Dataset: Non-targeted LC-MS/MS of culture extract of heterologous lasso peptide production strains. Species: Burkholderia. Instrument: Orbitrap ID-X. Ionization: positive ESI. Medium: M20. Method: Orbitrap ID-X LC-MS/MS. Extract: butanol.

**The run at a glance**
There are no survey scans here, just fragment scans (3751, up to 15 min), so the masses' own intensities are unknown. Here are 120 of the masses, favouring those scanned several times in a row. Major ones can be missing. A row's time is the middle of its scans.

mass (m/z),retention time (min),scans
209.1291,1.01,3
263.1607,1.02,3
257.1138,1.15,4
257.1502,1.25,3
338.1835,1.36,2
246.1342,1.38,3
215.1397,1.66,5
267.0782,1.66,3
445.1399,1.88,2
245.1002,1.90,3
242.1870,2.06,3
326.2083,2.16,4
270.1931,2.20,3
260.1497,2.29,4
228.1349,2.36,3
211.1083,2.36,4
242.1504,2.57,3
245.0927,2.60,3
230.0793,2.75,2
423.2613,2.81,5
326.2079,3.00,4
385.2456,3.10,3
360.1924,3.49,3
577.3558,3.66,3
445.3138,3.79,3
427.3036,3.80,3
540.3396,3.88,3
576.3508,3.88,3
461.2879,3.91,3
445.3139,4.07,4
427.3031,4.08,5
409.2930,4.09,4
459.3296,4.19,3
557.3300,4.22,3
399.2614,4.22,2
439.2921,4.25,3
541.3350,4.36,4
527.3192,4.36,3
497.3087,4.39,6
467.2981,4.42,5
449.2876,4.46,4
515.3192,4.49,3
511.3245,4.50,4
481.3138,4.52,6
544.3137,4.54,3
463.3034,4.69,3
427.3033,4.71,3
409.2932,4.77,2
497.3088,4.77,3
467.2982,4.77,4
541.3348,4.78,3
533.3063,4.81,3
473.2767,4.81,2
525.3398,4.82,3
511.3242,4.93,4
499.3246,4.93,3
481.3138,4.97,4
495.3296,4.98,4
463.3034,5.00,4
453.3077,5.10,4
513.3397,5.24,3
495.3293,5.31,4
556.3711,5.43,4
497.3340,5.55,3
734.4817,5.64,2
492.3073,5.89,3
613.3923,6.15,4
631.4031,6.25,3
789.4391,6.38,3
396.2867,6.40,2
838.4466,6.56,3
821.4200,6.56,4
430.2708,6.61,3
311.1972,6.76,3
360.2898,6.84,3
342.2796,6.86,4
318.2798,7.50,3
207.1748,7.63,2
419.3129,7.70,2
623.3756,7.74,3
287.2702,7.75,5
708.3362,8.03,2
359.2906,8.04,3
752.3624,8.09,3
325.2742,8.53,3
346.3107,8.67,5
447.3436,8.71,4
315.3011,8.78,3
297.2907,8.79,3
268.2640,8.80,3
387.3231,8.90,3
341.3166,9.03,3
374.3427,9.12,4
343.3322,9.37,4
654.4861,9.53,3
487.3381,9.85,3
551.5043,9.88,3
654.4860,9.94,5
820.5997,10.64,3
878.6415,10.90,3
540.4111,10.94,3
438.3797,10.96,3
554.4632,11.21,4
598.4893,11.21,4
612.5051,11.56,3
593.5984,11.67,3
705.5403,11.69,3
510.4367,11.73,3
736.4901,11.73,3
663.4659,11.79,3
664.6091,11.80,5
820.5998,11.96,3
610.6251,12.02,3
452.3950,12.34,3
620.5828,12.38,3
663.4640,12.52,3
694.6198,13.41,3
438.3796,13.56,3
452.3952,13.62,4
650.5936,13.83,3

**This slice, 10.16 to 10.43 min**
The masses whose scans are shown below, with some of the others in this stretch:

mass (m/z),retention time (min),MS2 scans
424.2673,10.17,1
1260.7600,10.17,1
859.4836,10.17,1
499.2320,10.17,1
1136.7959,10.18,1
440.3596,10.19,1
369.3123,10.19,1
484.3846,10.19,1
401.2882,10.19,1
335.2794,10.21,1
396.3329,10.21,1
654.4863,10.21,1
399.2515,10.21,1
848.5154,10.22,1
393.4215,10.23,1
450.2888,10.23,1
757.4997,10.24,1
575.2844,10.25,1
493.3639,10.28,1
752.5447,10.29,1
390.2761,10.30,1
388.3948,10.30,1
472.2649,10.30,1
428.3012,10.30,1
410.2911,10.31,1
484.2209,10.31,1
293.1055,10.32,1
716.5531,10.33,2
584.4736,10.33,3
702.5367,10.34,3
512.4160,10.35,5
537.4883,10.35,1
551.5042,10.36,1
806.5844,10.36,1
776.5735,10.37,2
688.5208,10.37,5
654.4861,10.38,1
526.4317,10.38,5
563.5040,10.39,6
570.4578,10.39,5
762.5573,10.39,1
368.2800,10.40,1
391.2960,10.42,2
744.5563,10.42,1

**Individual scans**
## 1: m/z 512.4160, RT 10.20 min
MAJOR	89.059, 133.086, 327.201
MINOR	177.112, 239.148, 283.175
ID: C26H58NO8+; most likely C26H54O8 as [M+NH4]+. No structure assigned. (p = 0.96). Likely class: Organooxygen compounds.
Peaks: 89.059 = C4H9O2+ | 133.086 = C6H13O3+ | 177.112 = C8H17O4+ | 283.175 = C12H27O7+ | 327.201 = C14H31O8+

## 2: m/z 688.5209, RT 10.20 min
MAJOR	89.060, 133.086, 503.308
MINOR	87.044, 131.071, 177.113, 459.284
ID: C34H74NO12+; most likely C34H70O12 as [M+NH4]+. No structure assigned. (p = 0.89).
Structure candidates for C34H70O12 [M+NH4]+, most likely first: CCCCCCCCCCCCOCCOCCOCCOCCOCCOCCOCCOCCOCCOCCOCCO, p=0.36 | CCCCCCCCCCC(C)OCCOCCOCCOCCOCCOCCOCCOCCOCCOCCOCCO (in silico), p=0.04 | other, p=0.60
Peaks: 87.044 = C4H7O2+ | 89.060 = C4H9O2+ | 133.086 = C6H13O3+ | 177.113 = C8H17O4+ | 503.308 = C22H47O12+

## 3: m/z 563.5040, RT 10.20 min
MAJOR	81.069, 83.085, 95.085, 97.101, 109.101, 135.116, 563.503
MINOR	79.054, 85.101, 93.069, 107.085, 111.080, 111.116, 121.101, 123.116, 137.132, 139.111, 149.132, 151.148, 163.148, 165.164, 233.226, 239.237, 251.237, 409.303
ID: Composition C36H67O4+; not identified further. (p = 0.99).
Peaks: 79.054 = C6H7+ | 81.069 = C6H9+ | 83.085 = C6H11+ | 85.101 = C6H13+ | 93.069 = C7H9+ | 95.085 = C7H11+ | 97.101 = C7H13+ | 107.085 = C8H11+ | 109.101 = C8H13+ | 111.116 = C8H15+ | 121.101 = C9H13+ | 123.116 = C9H15+ | 135.116 = C10H15+ | 137.132 = C10H17+ | 149.132 = C11H17+ | 151.148 = C11H19+ | 163.148 = C12H19+ | 233.226 = C17H29+ | 239.237 = C16H31O+ | 251.237 = C17H31O+ | 563.503 = precursor

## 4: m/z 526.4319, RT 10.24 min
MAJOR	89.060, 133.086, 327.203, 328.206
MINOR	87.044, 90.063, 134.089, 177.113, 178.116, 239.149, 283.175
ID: C27H60NO8+; most likely C27H56O8 as [M+NH4]+. No structure assigned. (p = 0.92).
Structure candidates for C27H56O8 [M+NH4]+, most likely first: CCCCCCCCCCCCCOCCOCCOCCOCCOCCOCCOCCO, p=0.18 | CCCCCCCCCCCC(C)OCCOCCOCCOCCOCCOCCOCCO (in silico), p=0.06 | other, p=0.76
Peaks: 239.149 = C10H23O6+ | 327.203 = C14H31O8+

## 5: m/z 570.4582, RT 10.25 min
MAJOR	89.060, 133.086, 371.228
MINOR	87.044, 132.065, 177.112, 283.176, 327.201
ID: C29H64NO9+; most likely C29H60O9 as [M+NH4]+. No structure assigned. (p = 0.96).
Structure candidates for C29H60O9 [M+NH4]+, most likely first: CCCCCCCCCCCC(C)OCCOCCOCCOCCOCCOCCOCCOCCO, p=0.26 | CCCCCCCCCCCCCOCCOCCOCCOCCOCCOCCOCCOCCO, p=0.14 | CCCCCCCCCCC(CC)OCCOCCOCCOCCOCCOCCOCCOCCO (in silico), p=0.04 | CCCCCCC(CCCCCC)OCCOCCOCCOCCOCCOCCOCCOCCO (in silico), p=0.03 | other, p=0.53
Peaks: 87.044 = C4H7O2+ | 89.060 = C4H9O2+ | 133.086 = C6H13O3+ | 177.112 = C8H17O4+ | 371.228 = C16H35O9+

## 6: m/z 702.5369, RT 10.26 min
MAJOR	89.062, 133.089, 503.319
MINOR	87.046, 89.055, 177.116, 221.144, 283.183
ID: Ion formula probably C35H76NO12+. Much of the strong signal is not assigned to this ion.

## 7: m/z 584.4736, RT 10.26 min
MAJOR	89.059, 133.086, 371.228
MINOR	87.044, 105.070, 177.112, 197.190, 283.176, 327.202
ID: Tentatively CCCCCCCCCCCCCCOCCOCCOCCOCCOCCOCCOCCOCCO or a related isomer (C30H62O9, [M+NH4]+). (p = 0.59). Likely class: Organooxygen compounds.
Peaks: 87.044 = C4H7O2+ | 89.059 = C4H9O2+ | 105.070 = C8H9+ | 133.086 = C6H13O3+ | 177.112 = C8H17O4+ | 197.190 = C13H25O+ | 283.176 = C12H27O7+ | 371.228 = C16H35O9+

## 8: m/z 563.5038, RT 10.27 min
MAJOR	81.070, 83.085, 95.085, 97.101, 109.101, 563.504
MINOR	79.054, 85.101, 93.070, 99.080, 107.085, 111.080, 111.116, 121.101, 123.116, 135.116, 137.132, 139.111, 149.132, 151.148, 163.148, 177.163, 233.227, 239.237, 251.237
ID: Composition C36H67O4+; not identified further. (p = 0.99). Likely class: Glycerolipids.
Peaks: 79.054 = C6H7+ | 81.070 = C6H9+ | 83.085 = C6H11+ | 85.101 = C6H13+ | 93.070 = C7H9+ | 95.085 = C7H11+ | 97.101 = C7H13+ | 107.085 = C8H11+ | 109.101 = C8H13+ | 111.116 = C8H15+ | 121.101 = C9H13+ | 123.116 = C9H15+ | 135.116 = C10H15+ | 137.132 = C10H17+ | 149.132 = C11H17+ | 151.148 = C11H19+ | 163.148 = C12H19+ | 233.227 = C17H29+ | 239.237 = C16H31O+ | 251.237 = C17H31O+ | 563.504 = precursor

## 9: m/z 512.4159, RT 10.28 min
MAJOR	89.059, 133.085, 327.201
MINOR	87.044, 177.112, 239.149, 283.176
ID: C26H58NO8+; most likely C26H54O8 as [M+NH4]+. No structure assigned. (p = 0.96). Likely class: Organooxygen compounds.
Peaks: 89.059 = C4H9O2+ | 133.085 = C6H13O3+ | 177.112 = C8H17O4+ | 283.176 = C12H27O7+ | 327.201 = C14H31O8+

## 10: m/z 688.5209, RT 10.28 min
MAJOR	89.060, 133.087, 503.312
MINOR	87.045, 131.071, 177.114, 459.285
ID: C34H74NO12+; most likely C34H70O12 as [M+NH4]+. No structure assigned. (p = 0.89). Likely class: Organooxygen compounds.
Structure candidates for C34H70O12 [M+NH4]+, most likely first: CCCCCCCCCCCCOCCOCCOCCOCCOCCOCCOCCOCCOCCOCCOCCO, p=0.36 | CCCCCCCCCCC(C)OCCOCCOCCOCCOCCOCCOCCOCCOCCOCCOCCO (in silico), p=0.04 | other, p=0.60
Peaks: 87.045 = C4H7O2+ | 89.060 = C4H9O2+ | 133.087 = C6H13O3+

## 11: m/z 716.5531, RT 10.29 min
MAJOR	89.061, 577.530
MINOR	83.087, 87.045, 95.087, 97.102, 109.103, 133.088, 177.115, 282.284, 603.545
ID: Ion formula probably C36H78NO12+.

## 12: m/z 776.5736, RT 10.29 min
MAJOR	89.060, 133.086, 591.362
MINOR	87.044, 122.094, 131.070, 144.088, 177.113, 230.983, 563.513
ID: Ion formula probably C38H82NO14+. (p = 0.50). Likely class: Organooxygen compounds.
Structure candidates for C38H78O14 [M+NH4]+, most likely first: CCCCCCCCCCCCOCCOCCOCCOCCOCCOCCOCCOCCOCCOCCOCCOCCOCCO, p=0.42 | other, p=0.58
Peaks: 87.044 = C4H7O2+ | 89.060 = C4H9O2+ | 131.070 = C6H11O3+ | 133.086 = C6H13O3+ | 177.113 = C8H17O4+

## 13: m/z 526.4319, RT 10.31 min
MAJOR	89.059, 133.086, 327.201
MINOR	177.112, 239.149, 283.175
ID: C27H60NO8+; most likely C27H56O8 as [M+NH4]+. No structure assigned. (p = 0.99). Likely class: Organooxygen compounds.
Structure candidates for C27H56O8 [M+NH4]+, most likely first: CCCCCCCCCCCCCOCCOCCOCCOCCOCCOCCOCCO, p=0.19 | CCCCCCCCCCCC(C)OCCOCCOCCOCCOCCOCCOCCO (in silico), p=0.10 | other, p=0.71
Peaks: 239.149 = C10H23O6+ | 283.175 = C12H27O7+ | 327.201 = C14H31O8+

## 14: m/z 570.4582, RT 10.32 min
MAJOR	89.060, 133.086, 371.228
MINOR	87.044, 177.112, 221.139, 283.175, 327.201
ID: C29H64NO9+; most likely C29H60O9 as [M+NH4]+. No structure assigned. (p = 0.96). Likely class: Organooxygen compounds.
Structure candidates for C29H60O9 [M+NH4]+, most likely first: CCCCCCCCCCCC(C)OCCOCCOCCOCCOCCOCCOCCOCCO, p=0.26 | CCCCCCCCCCCCCOCCOCCOCCOCCOCCOCCOCCOCCO, p=0.14 | CCCCCCCCCCC(CC)OCCOCCOCCOCCOCCOCCOCCOCCO (in silico), p=0.04 | CCCCCCC(CCCCCC)OCCOCCOCCOCCOCCOCCOCCOCCO (in silico), p=0.03 | other, p=0.53
Peaks: 87.044 = C4H7O2+ | 89.060 = C4H9O2+ | 133.086 = C6H13O3+ | 177.112 = C8H17O4+ | 283.175 = C12H27O7+ | 371.228 = C16H35O9+

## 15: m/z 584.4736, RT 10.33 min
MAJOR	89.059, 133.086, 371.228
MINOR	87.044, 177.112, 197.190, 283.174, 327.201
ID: Tentatively CCCCCCCCCCCCCCOCCOCCOCCOCCOCCOCCOCCOCCO or a related isomer (C30H62O9, [M+NH4]+). (p = 0.60). Likely class: Organooxygen compounds.
Peaks: 89.059 = C4H9O2+ | 133.086 = C6H13O3+ | 177.112 = C8H17O4+ | 197.190 = C13H25O+ | 283.174 = C12H27O7+ | 371.228 = C16H35O9+

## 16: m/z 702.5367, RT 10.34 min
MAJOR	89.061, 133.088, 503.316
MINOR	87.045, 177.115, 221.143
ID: Ion formula probably C35H76NO12+.

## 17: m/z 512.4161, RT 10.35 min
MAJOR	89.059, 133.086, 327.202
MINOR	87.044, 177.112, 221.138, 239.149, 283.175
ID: C26H58NO8+; most likely C26H54O8 as [M+NH4]+. No structure assigned. (p = 0.96). Likely class: Organooxygen compounds.
Peaks: 89.059 = C4H9O2+ | 133.086 = C6H13O3+ | 177.112 = C8H17O4+ | 239.149 = C10H23O6+ | 283.175 = C12H27O7+ | 327.202 = C14H31O8+

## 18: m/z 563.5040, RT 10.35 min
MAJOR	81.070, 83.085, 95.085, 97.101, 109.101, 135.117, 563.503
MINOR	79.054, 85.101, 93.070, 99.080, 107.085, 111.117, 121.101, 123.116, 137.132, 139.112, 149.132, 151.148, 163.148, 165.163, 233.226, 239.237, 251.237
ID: Composition C36H67O4+; not identified further. (p = 0.99). Likely class: Glycerolipids.
Peaks: 79.054 = C6H7+ | 81.070 = C6H9+ | 83.085 = C6H11+ | 85.101 = C6H13+ | 93.070 = C7H9+ | 95.085 = C7H11+ | 97.101 = C7H13+ | 107.085 = C8H11+ | 109.101 = C8H13+ | 111.117 = C8H15+ | 121.101 = C9H13+ | 123.116 = C9H15+ | 135.117 = C10H15+ | 137.132 = C10H17+ | 149.132 = C11H17+ | 151.148 = C11H19+ | 163.148 = C12H19+ | 165.163 = C12H21+ | 233.226 = C17H29+ | 239.237 = C16H31O+ | 251.237 = C17H31O+ | 563.503 = precursor

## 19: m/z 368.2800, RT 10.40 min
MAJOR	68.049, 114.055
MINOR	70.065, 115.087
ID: Composition C21H38NO4+; not identified further. (p = 0.99). Likely class: Carboxylic acids and derivatives.
Peaks: 68.049 = C4H6N+ | 70.065 = C4H8N+ | 114.055 = C5H8NO2+

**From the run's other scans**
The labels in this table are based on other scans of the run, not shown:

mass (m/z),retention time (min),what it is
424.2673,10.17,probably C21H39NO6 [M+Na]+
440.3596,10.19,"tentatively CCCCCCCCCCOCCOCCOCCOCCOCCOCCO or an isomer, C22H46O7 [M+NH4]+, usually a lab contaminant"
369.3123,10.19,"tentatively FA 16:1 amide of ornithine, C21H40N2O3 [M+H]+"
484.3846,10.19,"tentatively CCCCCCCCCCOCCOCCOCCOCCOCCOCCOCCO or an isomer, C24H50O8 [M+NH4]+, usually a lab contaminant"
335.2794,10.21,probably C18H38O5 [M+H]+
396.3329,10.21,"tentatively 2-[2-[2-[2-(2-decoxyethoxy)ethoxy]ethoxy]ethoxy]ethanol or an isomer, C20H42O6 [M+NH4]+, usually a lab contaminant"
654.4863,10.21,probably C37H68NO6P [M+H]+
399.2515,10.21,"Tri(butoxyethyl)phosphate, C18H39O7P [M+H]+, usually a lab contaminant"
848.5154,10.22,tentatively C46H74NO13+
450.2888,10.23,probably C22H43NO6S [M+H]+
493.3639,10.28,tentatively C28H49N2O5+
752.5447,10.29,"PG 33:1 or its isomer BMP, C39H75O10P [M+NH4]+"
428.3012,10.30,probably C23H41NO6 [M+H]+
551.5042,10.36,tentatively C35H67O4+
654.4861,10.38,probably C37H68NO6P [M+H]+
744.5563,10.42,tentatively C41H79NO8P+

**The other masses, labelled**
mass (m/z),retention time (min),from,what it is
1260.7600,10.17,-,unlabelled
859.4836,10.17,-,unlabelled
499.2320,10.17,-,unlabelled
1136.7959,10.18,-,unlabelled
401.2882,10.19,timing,"probably [M+Na]+ of the molecule that gives 396.3329 (C20H42O6), usually a lab contaminant"
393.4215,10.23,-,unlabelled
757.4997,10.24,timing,probably [M+Na]+ of the molecule that gives 752.5447 (PG 33:1 or its isomer BMP)
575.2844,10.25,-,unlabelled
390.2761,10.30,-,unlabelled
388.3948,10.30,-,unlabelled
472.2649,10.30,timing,probably [M+2Na-H]+ of the molecule that gives 428.3012 (C23H41NO6)
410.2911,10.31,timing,probably [M+H-H2O]+ of the molecule that gives 428.3012 (C23H41NO6)
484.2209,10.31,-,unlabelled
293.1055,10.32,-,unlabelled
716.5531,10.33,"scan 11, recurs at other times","tentatively C36H78NO12+ (perhaps background, or a peak's tail)"
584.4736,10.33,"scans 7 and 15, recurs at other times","tentatively CCCCCCCCCCCCCCOCCOCCOCCOCCOCCOCCOCCOCCO or an isomer, C30H62O9 [M+NH4]+, usually a lab contaminant (perhaps background, or a peak's tail)"
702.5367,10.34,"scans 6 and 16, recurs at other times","tentatively C35H76NO12+ (the spectrum may be mixed) (perhaps background, or a peak's tail)"
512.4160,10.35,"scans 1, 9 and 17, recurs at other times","probably C26H54O8 [M+NH4]+ (perhaps background, or a peak's tail)"
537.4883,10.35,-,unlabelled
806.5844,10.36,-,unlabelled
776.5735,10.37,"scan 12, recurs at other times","tentatively C38H82NO14+ (perhaps background, or a peak's tail)"
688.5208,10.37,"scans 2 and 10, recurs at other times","probably C34H70O12 [M+NH4]+ (perhaps background, or a peak's tail)"
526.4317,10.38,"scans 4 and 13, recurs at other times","probably C27H56O8 [M+NH4]+ (perhaps background, or a peak's tail)"
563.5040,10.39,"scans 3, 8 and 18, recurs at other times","C36H67O4+ (perhaps background, or a peak's tail)"
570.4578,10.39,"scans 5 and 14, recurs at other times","probably C29H60O9 [M+NH4]+ (perhaps background, or a peak's tail)"
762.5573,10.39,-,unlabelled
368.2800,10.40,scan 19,C21H38NO4+
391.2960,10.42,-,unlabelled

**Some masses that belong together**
- At 10.21 min, 2 masses probably come from one molecule, tentatively 2-[2-[2-[2-(2-decoxyethoxy)ethoxy]ethoxy]ethoxy]ethanol or an isomer (C20H42O6), usually a lab contaminant: 396.3329 [M+NH4]+ and 401.2882 [M+Na]+.
- At 10.29 min, 2 masses probably come from one molecule, PG 33:1 or its isomer BMP (C39H75O10P): 752.5447 [M+NH4]+ and 757.4997 [M+Na]+.
- At 10.30 min, 3 masses probably come from one molecule, C23H41NO6: 428.3012 [M+H]+, 410.2911 [M+H-H2O]+ and 472.2649 [M+2Na-H]+.